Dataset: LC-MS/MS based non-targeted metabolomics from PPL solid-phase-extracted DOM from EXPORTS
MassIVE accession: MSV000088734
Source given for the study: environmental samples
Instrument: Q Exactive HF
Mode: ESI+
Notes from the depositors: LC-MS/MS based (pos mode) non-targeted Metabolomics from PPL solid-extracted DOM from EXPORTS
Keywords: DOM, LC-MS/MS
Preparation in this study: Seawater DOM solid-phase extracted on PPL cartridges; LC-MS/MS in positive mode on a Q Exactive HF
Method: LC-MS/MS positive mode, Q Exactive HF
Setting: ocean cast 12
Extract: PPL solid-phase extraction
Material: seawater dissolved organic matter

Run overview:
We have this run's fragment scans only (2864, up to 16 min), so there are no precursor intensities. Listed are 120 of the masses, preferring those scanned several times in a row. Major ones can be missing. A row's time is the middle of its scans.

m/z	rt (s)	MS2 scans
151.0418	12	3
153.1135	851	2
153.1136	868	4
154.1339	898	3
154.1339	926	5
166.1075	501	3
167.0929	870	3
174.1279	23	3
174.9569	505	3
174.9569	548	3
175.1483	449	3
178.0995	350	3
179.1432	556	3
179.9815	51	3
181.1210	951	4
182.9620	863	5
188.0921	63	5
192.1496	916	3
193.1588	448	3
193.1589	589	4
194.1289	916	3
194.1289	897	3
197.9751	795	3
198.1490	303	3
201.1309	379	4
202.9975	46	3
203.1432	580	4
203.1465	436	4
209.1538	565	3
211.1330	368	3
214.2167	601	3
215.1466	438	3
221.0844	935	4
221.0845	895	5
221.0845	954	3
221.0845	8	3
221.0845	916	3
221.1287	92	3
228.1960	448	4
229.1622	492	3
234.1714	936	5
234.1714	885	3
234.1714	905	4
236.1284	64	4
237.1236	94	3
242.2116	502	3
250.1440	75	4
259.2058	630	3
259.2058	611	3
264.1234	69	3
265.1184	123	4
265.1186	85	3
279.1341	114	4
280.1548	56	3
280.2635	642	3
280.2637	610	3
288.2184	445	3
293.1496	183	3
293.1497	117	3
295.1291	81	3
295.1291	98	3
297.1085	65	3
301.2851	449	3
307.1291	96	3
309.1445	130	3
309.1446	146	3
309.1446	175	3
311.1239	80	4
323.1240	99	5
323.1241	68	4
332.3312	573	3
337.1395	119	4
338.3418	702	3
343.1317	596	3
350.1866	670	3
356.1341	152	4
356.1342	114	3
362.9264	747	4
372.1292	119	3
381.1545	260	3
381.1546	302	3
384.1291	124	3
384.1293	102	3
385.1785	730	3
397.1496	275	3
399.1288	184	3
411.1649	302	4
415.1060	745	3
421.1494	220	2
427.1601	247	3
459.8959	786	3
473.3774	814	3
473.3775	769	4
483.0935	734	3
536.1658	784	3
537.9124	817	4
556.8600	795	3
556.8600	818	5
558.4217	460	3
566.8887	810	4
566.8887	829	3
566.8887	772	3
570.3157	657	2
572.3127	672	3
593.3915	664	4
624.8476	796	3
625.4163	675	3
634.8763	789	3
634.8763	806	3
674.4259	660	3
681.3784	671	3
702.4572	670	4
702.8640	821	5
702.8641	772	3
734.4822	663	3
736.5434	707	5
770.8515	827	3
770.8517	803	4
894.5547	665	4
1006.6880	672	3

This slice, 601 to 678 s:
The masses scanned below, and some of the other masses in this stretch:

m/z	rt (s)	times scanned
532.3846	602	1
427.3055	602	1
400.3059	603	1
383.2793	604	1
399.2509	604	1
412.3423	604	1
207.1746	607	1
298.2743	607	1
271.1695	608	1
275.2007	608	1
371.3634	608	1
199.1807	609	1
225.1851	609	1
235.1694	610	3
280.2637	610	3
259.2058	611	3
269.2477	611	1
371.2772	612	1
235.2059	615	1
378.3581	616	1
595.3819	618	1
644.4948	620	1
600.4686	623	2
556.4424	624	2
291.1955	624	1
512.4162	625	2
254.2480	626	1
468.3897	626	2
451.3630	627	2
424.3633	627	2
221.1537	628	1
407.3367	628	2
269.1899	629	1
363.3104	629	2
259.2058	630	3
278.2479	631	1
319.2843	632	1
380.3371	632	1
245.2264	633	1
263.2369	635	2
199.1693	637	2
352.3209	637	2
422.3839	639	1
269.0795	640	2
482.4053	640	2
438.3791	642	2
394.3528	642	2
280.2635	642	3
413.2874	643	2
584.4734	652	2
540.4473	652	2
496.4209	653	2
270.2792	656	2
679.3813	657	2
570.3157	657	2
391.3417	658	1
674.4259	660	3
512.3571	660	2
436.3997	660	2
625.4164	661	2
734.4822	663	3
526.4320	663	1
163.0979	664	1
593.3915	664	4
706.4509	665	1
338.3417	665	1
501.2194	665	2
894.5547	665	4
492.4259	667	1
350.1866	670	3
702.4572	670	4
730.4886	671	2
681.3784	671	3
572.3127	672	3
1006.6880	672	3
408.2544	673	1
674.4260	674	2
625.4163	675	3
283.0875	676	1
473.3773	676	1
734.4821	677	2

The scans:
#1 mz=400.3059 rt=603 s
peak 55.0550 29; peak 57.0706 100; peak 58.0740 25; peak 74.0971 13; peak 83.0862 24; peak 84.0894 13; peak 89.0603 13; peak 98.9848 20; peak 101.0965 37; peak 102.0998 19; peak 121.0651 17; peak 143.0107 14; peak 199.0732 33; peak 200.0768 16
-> Likely formula C22H38O5 ([M+NH4]+, ion C22H42NO5+). Class: Benzene and substituted derivatives.
Peaks:
  121.0651: C8H9O+
  101.0965: C6H13O+
  83.0862: C6H11+
  57.0706: C4H9+
  55.0550: C4H7+
Ranked candidates for C22H38O5 [M+NH4]+:
  Triton X-45(n=4), CC(C)(C)CC(C)(C)c1ccc(OCCOCCOCCOCCO)cc1 (0.44)
  none of these (0.56)

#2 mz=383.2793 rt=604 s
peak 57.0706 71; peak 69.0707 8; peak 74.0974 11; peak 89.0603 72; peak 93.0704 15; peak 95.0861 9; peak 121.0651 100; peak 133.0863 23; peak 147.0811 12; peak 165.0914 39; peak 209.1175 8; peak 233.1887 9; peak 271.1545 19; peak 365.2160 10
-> Comes out with scan 1, and the two masses fit one molecule, C22H38O5, as [M+NH4]+ there and [M+H]+ here. [M+H]+ of C22H38O5, probably Triton X-45(n=4), CC(C)(C)CC(C)(C)c1ccc(OCCOCCOCCOCCO)cc1. Class: Benzene and substituted derivatives.
Peaks:
  271.1545: C14H23O5+ (piece *c1ccc(OCCOCCOCCOCCO)cc1)
  209.1175: C12H17O3+
  165.0914: C10H13O2+
  147.0811: C10H11O+
  121.0651: C8H9O+
  95.0861: C7H11+
  93.0704: C7H9+
  69.0707: C5H9+
  57.0706: C4H9+ (piece *C(C)(C)C)
Ranked candidates for C22H38O5 [M+H]+:
  Triton X-45(n=4), CC(C)(C)CC(C)(C)c1ccc(OCCOCCOCCOCCO)cc1 (0.75)
  none of these (0.25)

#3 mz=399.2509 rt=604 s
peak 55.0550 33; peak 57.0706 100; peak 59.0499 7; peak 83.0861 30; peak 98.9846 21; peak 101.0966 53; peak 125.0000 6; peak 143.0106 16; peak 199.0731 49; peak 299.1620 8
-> Putatively Tri(butoxyethyl)phosphate (C18H39O7P, [M+H]+): CCCCOCCOP(=O)(OCCOCCCC)OCCOCCCC. (Organic phosphoric acids and derivatives).
Peaks:
  299.1620: C12H28O6P+
  199.0731: C6H16O5P+
  143.0106: C2H8O5P+
  125.0000: C2H6O4P+
  101.0966: C6H13O+
  98.9846: H4O4P+
  83.0861: C6H11+
  59.0499: C3H7O+
  57.0706: C4H9+
  55.0550: C4H7+

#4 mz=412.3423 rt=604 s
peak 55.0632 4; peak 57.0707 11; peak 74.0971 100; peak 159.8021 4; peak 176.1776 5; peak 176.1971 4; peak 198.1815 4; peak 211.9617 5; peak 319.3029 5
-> Composition C24H46NO4+; not identified further.
Peaks:
  74.0971: C4H12N+
  57.0707: C4H9+

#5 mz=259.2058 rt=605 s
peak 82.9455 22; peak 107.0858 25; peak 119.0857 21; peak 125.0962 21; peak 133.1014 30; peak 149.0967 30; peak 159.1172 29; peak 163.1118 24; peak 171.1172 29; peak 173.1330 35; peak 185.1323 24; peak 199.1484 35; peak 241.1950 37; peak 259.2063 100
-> Composition C18H27O+; not identified further.
Peaks:
  259.2063: C18H27O+ (precursor)
  241.1950: C18H25+
  199.1484: C15H19+
  185.1323: C14H17+
  173.1330: C13H17+
  171.1172: C13H15+
  163.1118: C11H15O+
  159.1172: C12H15+
  149.0967: C10H13O+
  133.1014: C10H13+
  125.0962: C8H13O+
  119.0857: C9H11+
  107.0858: C8H11+

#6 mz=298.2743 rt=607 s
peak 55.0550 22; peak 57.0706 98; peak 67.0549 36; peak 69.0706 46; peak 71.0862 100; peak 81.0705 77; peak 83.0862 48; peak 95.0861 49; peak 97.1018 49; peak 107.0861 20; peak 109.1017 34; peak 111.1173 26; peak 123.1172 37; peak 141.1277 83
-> Composition C18H36NO2+; not identified further. Class: Fatty Acyls.
Peaks:
  141.1277: C9H17O+
  123.1172: C9H15+
  111.1173: C8H15+
  109.1017: C8H13+
  107.0861: C8H11+
  97.1018: C7H13+
  95.0861: C7H11+
  83.0862: C6H11+
  81.0705: C6H9+
  71.0862: C5H11+
  69.0706: C5H9+
  67.0549: C5H7+
  57.0706: C4H9+
  55.0550: C4H7+

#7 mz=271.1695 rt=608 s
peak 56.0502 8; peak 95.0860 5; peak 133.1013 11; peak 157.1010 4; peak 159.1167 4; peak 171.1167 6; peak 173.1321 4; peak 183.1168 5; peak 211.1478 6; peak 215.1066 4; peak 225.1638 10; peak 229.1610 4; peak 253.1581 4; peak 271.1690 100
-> Composition C18H23O2+; not identified further.
Peaks:
  271.1690: C18H23O2+ (precursor)
  225.1638: C17H21+
  215.1066: C14H15O2+
  183.1168: C14H15+
  173.1321: C13H17+
  171.1167: C13H15+
  159.1167: C12H15+
  157.1010: C12H13+
  133.1013: C10H13+
  95.0860: C7H11+

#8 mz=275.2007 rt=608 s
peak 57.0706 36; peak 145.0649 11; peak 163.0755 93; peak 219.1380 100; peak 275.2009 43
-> Likely formula C18H26O2 ([M+H]+, ion C18H27O2+). Class: Benzene and substituted derivatives.
Peaks:
  275.2009: C18H27O2+ (precursor)
  219.1380: C14H19O2+
  163.0755: C10H11O2+
  145.0649: C10H9O+
  57.0706: C4H9+
Ranked candidates for C18H26O2 [M+H]+:
  4-(3,5-ditert-butyl-4-hydroxyphenyl)but-3-en-2-one, CC(=O)C=Cc1cc(C(C)(C)C)c(O)c(C(C)(C)C)c1 (0.20)
  3-(3,5-ditert-butyl-4-hydroxyphenyl)-2-methylprop-2-enal, CC(C=O)=Cc1cc(C(C)(C)C)c(O)c(C(C)(C)C)c1 (0.15)
  none of these (0.65)

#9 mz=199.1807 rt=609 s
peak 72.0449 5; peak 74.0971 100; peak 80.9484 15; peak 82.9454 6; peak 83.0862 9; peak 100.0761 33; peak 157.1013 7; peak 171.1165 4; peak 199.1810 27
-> Likely formula C11H22N2O ([M+H]+, ion C11H23N2O+). Class: Organic carbonic acids and derivatives.
Peaks:
  199.1810: C11H23N2O+ (precursor)
  100.0761: C5H10NO+
  83.0862: C6H11+
  74.0971: C4H12N+
  72.0449: C3H6NO+
Ranked candidates for C11H22N2O [M+H]+:
  3-cyclohexyl-1,1-diethylurea, CCN(CC)C(=O)NC1CCCCC1 (0.20)
  none of these (0.80)

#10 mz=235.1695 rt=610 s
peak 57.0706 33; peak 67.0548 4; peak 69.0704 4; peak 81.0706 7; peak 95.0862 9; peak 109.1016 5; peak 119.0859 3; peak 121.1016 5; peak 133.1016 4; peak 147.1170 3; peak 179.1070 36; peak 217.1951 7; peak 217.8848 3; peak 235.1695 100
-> Likely formula C15H22O2 ([M+H]+, ion C15H23O2+).
Peaks:
  235.1695: C15H23O2+ (precursor)
  179.1070: C11H15O2+
  147.1170: C11H15+
  133.1016: C10H13+
  121.1016: C9H13+
  119.0859: C9H11+
  109.1016: C8H13+
  95.0862: C7H11+
  81.0706: C6H9+
  69.0704: C5H9+
  67.0548: C5H7+
  57.0706: C4H9+
Ranked candidates for C15H22O2 [M+H]+:
  3,5-Ditert-butyl-4-hydroxybenzaldehyde, CC(C)(C)c1cc(C=O)cc(C(C)(C)C)c1O (0.22)
  3,5-Di-tert-butylsalicylaldehyde, CC(C)(C)c1cc(C=O)c(O)c(C(C)(C)C)c1 (0.13)
  3,5-Di-tert-butylbenzoic acid, CC(C)(C)c1cc(C(=O)O)cc(C(C)(C)C)c1 (0.04)
  none of these (0.61)

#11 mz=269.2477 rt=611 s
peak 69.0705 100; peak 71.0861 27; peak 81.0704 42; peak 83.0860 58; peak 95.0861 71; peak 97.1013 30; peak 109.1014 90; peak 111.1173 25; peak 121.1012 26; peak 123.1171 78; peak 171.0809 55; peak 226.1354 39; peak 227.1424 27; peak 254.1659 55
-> Likely formula C17H32O2 ([M+H]+, ion C17H33O2+).
Peaks:
  123.1171: C9H15+
  121.1012: C9H13+
  111.1173: C8H15+
  109.1014: C8H13+
  97.1013: C7H13+
  95.0861: C7H11+
  83.0860: C6H11+
  81.0704: C6H9+
  71.0861: C5H11+
  69.0705: C5H9+
Ranked candidates for C17H32O2 [M+H]+:
  CC(O)CC1C(C)(O)CCC2C(C)(C)CCCC21C (0.16)
  none of these (0.84)

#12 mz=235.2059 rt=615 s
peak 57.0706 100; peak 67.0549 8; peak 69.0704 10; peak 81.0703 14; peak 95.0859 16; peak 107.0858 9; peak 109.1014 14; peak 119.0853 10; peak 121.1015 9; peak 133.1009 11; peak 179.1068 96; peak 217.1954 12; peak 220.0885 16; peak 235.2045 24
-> Composition C16H27O+; not identified further.
Peaks:
  235.2045: C16H27O+ (precursor)
  217.1954: C16H25+
  133.1009: C10H13+
  121.1015: C9H13+
  119.0853: C9H11+
  109.1014: C8H13+
  107.0858: C8H11+
  95.0859: C7H11+
  81.0703: C6H9+
  69.0704: C5H9+
  67.0549: C5H7+
  57.0706: C4H9+

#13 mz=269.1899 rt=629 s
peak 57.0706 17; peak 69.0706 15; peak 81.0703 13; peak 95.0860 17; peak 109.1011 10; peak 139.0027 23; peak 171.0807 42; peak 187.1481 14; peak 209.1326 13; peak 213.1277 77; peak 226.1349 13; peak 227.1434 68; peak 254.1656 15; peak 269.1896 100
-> Composition C19H25O+; not identified further.
Peaks:
  269.1896: C19H25O+ (precursor)
  227.1434: C16H19O+
  213.1277: C15H17O+
  209.1326: C16H17+
  187.1481: C14H19+
  171.0807: C12H11O+
  109.1011: C8H13+
  95.0860: C7H11+
  81.0703: C6H9+
  69.0706: C5H9+
  57.0706: C4H9+

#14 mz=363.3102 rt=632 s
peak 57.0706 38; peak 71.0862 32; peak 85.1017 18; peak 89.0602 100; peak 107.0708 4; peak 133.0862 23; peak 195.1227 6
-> C20H42O5, seen as [M+H]+. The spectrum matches 3,6,9,12-Tetraoxatetracosan-1-ol, C(CCCCCC)CCCCCOCCOCCOCCOCCO (MSI level 2). Chain, branch and double-bond positions are not determined.
Peaks:
  195.1227: C8H19O5+
  107.0708: C4H11O3+
  85.1017: C6H13+
  71.0862: C5H11+
  57.0706: C4H9+

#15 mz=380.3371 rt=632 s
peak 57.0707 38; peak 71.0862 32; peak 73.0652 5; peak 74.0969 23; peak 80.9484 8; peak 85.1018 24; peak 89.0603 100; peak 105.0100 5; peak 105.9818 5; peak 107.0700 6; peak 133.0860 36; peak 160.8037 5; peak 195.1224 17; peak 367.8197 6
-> Elutes with scan 14, and the two masses fit one molecule, C20H42O5, as [M+H]+ there and [M+NH4]+ here. That would make the ion C20H46NO5+.
Peaks:
  107.0700: C4H11O3+
  85.1018: C6H13+
  73.0652: C4H9O+
  71.0862: C5H11+
  57.0707: C4H9+

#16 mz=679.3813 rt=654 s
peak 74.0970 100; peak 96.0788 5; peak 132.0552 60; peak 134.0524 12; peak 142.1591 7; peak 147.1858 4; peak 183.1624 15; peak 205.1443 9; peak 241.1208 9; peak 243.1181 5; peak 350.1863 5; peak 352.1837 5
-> Small ions: 142.1591 C9H20N+, 74.0970 C4H12N+. No formula scored well. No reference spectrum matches.

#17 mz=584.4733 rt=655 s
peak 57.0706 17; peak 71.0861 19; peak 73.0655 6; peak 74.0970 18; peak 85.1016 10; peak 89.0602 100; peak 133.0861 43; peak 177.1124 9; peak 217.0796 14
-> Tentatively CCCCCCCCCCCCCCOCCOCCOCCOCCOCCOCCOCCOCCO or a related isomer (C30H62O9, [M+NH4]+). Class: Organooxygen compounds.
Peaks:
  177.1124: C8H17O4+
  133.0861: C6H13O3+
  89.0602: C4H9O2+
  85.1016: C6H13+
  73.0655: C4H9O+
  71.0861: C5H11+
  57.0706: C4H9+

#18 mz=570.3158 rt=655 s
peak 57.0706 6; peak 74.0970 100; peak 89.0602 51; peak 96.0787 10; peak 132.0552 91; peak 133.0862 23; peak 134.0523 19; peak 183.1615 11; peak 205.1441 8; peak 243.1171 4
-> Small ions: 133.0862 C6H13O3+, 89.0602 C4H9O2+, 74.0970 C4H12N+. Often a marker: 133.0862 (polyethylene glycol unit), 89.0602 (polyethylene glycol unit); isomers are possible. No formula scored well. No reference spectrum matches.

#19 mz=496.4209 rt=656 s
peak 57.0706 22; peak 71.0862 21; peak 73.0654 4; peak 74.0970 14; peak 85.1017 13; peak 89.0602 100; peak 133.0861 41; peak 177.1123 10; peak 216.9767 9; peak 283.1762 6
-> Tentatively 3,6,9,12,15,18-Hexaoxadotriacontan-1-ol, CCCCCCCCCCCCCCOCCOCCOCCOCCOCCOCCO or a related isomer (C26H54O7, [M+NH4]+). Class: Organooxygen compounds.
Peaks:
  283.1762: C12H27O7+
  85.1017: C6H13+
  73.0654: C4H9O+
  71.0862: C5H11+
  57.0706: C4H9+

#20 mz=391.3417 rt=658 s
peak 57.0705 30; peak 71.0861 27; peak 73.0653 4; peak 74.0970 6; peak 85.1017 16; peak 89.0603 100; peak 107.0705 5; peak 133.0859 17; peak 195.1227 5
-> Tentatively 2-[2-[2-(2-tetradecoxyethoxy)ethoxy]ethoxy]ethanol, CCCCCCCCCCCCCCOCCOCCOCCOCCO or a related isomer (C22H46O5, [M+H]+). Class: Organooxygen compounds.
Peaks:
  195.1227: C8H19O5+
  107.0705: C4H11O3+
  85.1017: C6H13+
  73.0653: C4H9O+
  71.0861: C5H11+
  57.0705: C4H9+

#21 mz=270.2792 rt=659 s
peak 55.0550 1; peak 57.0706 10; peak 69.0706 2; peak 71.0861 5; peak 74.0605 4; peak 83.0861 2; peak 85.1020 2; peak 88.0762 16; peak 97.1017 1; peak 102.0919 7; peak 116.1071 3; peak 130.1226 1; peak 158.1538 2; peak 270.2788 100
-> Tentatively Heptadecanamide, CCCCCCCCCCCCCCCCC(N)=O or a related isomer (C17H35NO, [M+H]+). Class: Fatty Acyls.
Peaks:
  270.2788: C17H36NO+ (precursor)
  158.1538: C9H20NO+
  130.1226: C7H16NO+
  116.1071: C6H14NO+
  102.0919: C5H12NO+
  97.1017: C7H13+
  88.0762: C4H10NO+
  85.1020: C6H13+
  83.0861: C6H11+
  74.0605: C3H8NO+
  71.0861: C5H11+
  69.0706: C5H9+
  57.0706: C4H9+
  55.0550: C4H7+

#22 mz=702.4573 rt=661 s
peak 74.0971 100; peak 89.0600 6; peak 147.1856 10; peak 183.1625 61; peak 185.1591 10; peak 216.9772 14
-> Best ion formula, uncertain: C40H64NO9+. Another ion of the same compound would help confirm this.
Peaks:
  74.0971: C4H12N+

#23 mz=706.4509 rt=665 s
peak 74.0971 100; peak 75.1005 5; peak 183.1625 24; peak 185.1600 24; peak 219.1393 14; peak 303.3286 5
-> Small ions: 74.0971 C4H12N+. Tentative formulas, best first: C32H69NO13P+ 0.25. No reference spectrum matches.

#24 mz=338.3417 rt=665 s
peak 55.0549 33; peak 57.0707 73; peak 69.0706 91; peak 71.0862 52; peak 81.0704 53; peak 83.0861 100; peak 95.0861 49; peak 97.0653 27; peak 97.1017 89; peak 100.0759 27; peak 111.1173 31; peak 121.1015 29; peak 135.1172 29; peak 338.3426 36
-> Likely formula C22H43NO ([M+H]+, ion C22H44NO+). Class: Fatty Acyls.
Peaks:
  338.3426: C22H44NO+ (precursor)
  135.1172: C10H15+
  121.1015: C9H13+
  111.1173: C8H15+
  100.0759: C5H10NO+
  97.1017: C7H13+
  97.0653: C6H9O+
  95.0861: C7H11+
  83.0861: C6H11+
  81.0704: C6H9+
  71.0862: C5H11+
  69.0706: C5H9+
  57.0707: C4H9+
  55.0549: C4H7+

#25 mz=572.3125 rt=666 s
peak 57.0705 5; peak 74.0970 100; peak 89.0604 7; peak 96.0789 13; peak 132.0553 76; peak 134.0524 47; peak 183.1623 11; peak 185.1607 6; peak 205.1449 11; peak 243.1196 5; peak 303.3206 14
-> Small ions: 89.0604 C4H9O2+, 74.0970 C4H12N+. No formula scored well. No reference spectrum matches.

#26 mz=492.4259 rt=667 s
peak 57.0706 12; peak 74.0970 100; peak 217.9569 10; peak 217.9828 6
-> Best ion formula, uncertain: C27H58NO6+. Another ion of the same compound would help confirm this.
Peaks:
  74.0970: C4H12N+
  57.0706: C4H9+

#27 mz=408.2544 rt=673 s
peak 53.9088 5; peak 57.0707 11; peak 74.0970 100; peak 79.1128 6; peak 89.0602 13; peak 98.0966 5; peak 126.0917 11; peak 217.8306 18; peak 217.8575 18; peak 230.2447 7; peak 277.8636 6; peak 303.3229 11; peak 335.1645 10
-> Small ions: 126.0917 C7H12NO+, 98.0966 C6H12N+, 89.0602 C4H9O2+, 74.0970 C4H12N+. Tentative formulas, best first: C26H34NO3+ 0.33. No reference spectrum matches.

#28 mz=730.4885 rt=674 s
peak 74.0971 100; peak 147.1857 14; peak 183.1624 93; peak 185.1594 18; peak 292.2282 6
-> Small ions: 74.0971 C4H12N+. Tentative formulas, best first: C42H68NO9+ 0.38. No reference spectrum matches.

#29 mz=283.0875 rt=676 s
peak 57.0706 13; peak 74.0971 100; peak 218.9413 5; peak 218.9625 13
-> Small ions: 74.0971 C4H12N+. Tentative formulas, best first: C16H12FN2O2+ 0.16. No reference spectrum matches.

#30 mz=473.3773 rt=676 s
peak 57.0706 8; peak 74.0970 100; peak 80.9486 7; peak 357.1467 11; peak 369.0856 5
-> Small ions: 74.0970 C4H12N+. Tentative formulas, best first: C26H53N2O3S+ 0.13. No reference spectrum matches.

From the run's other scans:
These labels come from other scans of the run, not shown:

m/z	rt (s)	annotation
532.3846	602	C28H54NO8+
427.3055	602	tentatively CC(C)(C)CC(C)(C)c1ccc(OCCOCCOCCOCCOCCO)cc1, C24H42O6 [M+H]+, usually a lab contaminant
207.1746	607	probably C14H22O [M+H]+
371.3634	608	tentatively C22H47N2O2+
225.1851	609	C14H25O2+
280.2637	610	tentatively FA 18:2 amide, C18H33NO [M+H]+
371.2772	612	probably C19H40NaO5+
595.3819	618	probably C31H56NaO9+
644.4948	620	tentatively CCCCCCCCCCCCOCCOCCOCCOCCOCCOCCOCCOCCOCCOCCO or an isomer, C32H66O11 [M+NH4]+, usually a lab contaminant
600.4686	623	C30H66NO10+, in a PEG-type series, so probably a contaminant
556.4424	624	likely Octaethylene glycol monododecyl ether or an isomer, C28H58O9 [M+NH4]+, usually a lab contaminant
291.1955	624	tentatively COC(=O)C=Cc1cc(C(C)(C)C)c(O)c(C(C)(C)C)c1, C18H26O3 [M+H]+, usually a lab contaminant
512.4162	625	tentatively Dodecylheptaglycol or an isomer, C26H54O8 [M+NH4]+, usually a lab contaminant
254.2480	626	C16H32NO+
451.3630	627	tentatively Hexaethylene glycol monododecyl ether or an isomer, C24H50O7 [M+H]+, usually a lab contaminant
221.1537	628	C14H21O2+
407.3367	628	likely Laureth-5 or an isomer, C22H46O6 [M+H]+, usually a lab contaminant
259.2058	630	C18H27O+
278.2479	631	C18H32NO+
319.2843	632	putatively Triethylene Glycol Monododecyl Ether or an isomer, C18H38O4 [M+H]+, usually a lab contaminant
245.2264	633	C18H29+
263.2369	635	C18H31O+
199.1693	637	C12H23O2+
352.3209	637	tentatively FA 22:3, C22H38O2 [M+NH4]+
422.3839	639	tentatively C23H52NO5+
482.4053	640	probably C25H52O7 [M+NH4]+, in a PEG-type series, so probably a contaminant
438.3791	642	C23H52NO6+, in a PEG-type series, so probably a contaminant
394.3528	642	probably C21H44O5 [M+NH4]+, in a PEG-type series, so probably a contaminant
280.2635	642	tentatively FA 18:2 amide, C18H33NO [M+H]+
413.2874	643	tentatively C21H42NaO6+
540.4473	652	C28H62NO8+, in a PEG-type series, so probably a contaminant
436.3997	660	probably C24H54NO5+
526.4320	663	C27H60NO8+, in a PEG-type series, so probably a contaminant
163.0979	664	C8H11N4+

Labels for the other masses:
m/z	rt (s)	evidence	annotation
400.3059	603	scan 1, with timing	probably [M+NH4]+ of the molecule that gives 383.2793 (likely Triton X-45(n=4)), usually a lab contaminant
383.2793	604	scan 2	likely Triton X-45(n=4), C22H38O5 [M+H]+, usually a lab contaminant
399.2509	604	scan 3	putatively Tri(butoxyethyl)phosphate, C18H39O7P [M+H]+, usually a lab contaminant
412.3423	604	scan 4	C24H46NO4+
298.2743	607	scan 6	C18H36NO2+
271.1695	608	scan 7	C18H23O2+
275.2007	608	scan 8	probably C18H26O2 [M+H]+
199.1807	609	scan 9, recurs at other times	probably C11H22N2O [M+H]+ (perhaps background, or a peak's tail)
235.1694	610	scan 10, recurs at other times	probably C15H22O2 [M+H]+ (perhaps background, or a peak's tail)
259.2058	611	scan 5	C18H27O+
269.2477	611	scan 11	probably C17H32O2 [M+H]+
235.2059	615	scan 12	C16H27O+
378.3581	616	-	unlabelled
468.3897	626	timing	probably [M+NH4]+ of the molecule that gives 451.3630 (tentatively Hexaethylene glycol monododecyl ether or an isomer), usually a lab contaminant
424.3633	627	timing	probably [M+NH4]+ of the molecule that gives 407.3367 (likely Laureth-5 or an isomer), usually a lab contaminant
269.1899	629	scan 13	C19H25O+
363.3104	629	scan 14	putatively 3,6,9,12-Tetraoxatetracosan-1-ol or an isomer, C20H42O5 [M+H]+, usually a lab contaminant
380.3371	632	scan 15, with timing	probably [M+NH4]+ of the molecule that gives 363.3104 (putatively 3,6,9,12-Tetraoxatetracosan-1-ol or an isomer), usually a lab contaminant
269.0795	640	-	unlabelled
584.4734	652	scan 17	tentatively CCCCCCCCCCCCCCOCCOCCOCCOCCOCCOCCOCCOCCO or an isomer, C30H62O9 [M+NH4]+, usually a lab contaminant
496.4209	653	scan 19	tentatively 3,6,9,12,15,18-Hexaoxadotriacontan-1-ol or an isomer, C26H54O7 [M+NH4]+, usually a lab contaminant
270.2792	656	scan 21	tentatively Heptadecanamide or an isomer, C17H35NO [M+H]+, usually a lab contaminant
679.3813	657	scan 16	unlabelled
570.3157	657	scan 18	unlabelled
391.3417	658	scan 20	tentatively 2-[2-[2-(2-tetradecoxyethoxy)ethoxy]ethoxy]ethanol or an isomer, C22H46O5 [M+H]+, usually a lab contaminant
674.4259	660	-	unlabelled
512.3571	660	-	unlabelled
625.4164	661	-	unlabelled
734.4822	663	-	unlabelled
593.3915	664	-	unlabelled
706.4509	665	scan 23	unlabelled
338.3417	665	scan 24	probably C22H43NO [M+H]+
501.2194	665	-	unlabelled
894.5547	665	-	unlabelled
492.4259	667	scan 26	tentatively C27H58NO6+
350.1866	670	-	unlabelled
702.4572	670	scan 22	tentatively C40H64NO9+
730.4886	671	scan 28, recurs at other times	unlabelled (perhaps background, or a peak's tail)
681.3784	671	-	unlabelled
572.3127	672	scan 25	unlabelled
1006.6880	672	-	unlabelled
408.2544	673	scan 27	unlabelled
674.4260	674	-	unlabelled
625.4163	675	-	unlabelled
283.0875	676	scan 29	unlabelled
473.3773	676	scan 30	unlabelled
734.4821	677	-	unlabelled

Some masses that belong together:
- At 604 s, 2 masses probably come from one molecule, likely Triton X-45(n=4) (C22H38O5), usually a lab contaminant: 383.2793 [M+H]+ and 400.3059 [M+NH4]+.
- At 627 s, 2 masses probably come from one molecule, tentatively Hexaethylene glycol monododecyl ether or an isomer (C24H50O7), usually a lab contaminant: 451.3630 [M+H]+ and 468.3897 [M+NH4]+.
- At 628 s, 2 masses probably come from one molecule, likely Laureth-5 or an isomer (C22H46O6), usually a lab contaminant: 407.3367 [M+H]+ and 424.3633 [M+NH4]+.
- At 629 s, 2 masses probably come from one molecule, putatively 3,6,9,12-Tetraoxatetracosan-1-ol or an isomer (C20H42O5), usually a lab contaminant: 363.3104 [M+H]+ and 380.3371 [M+NH4]+.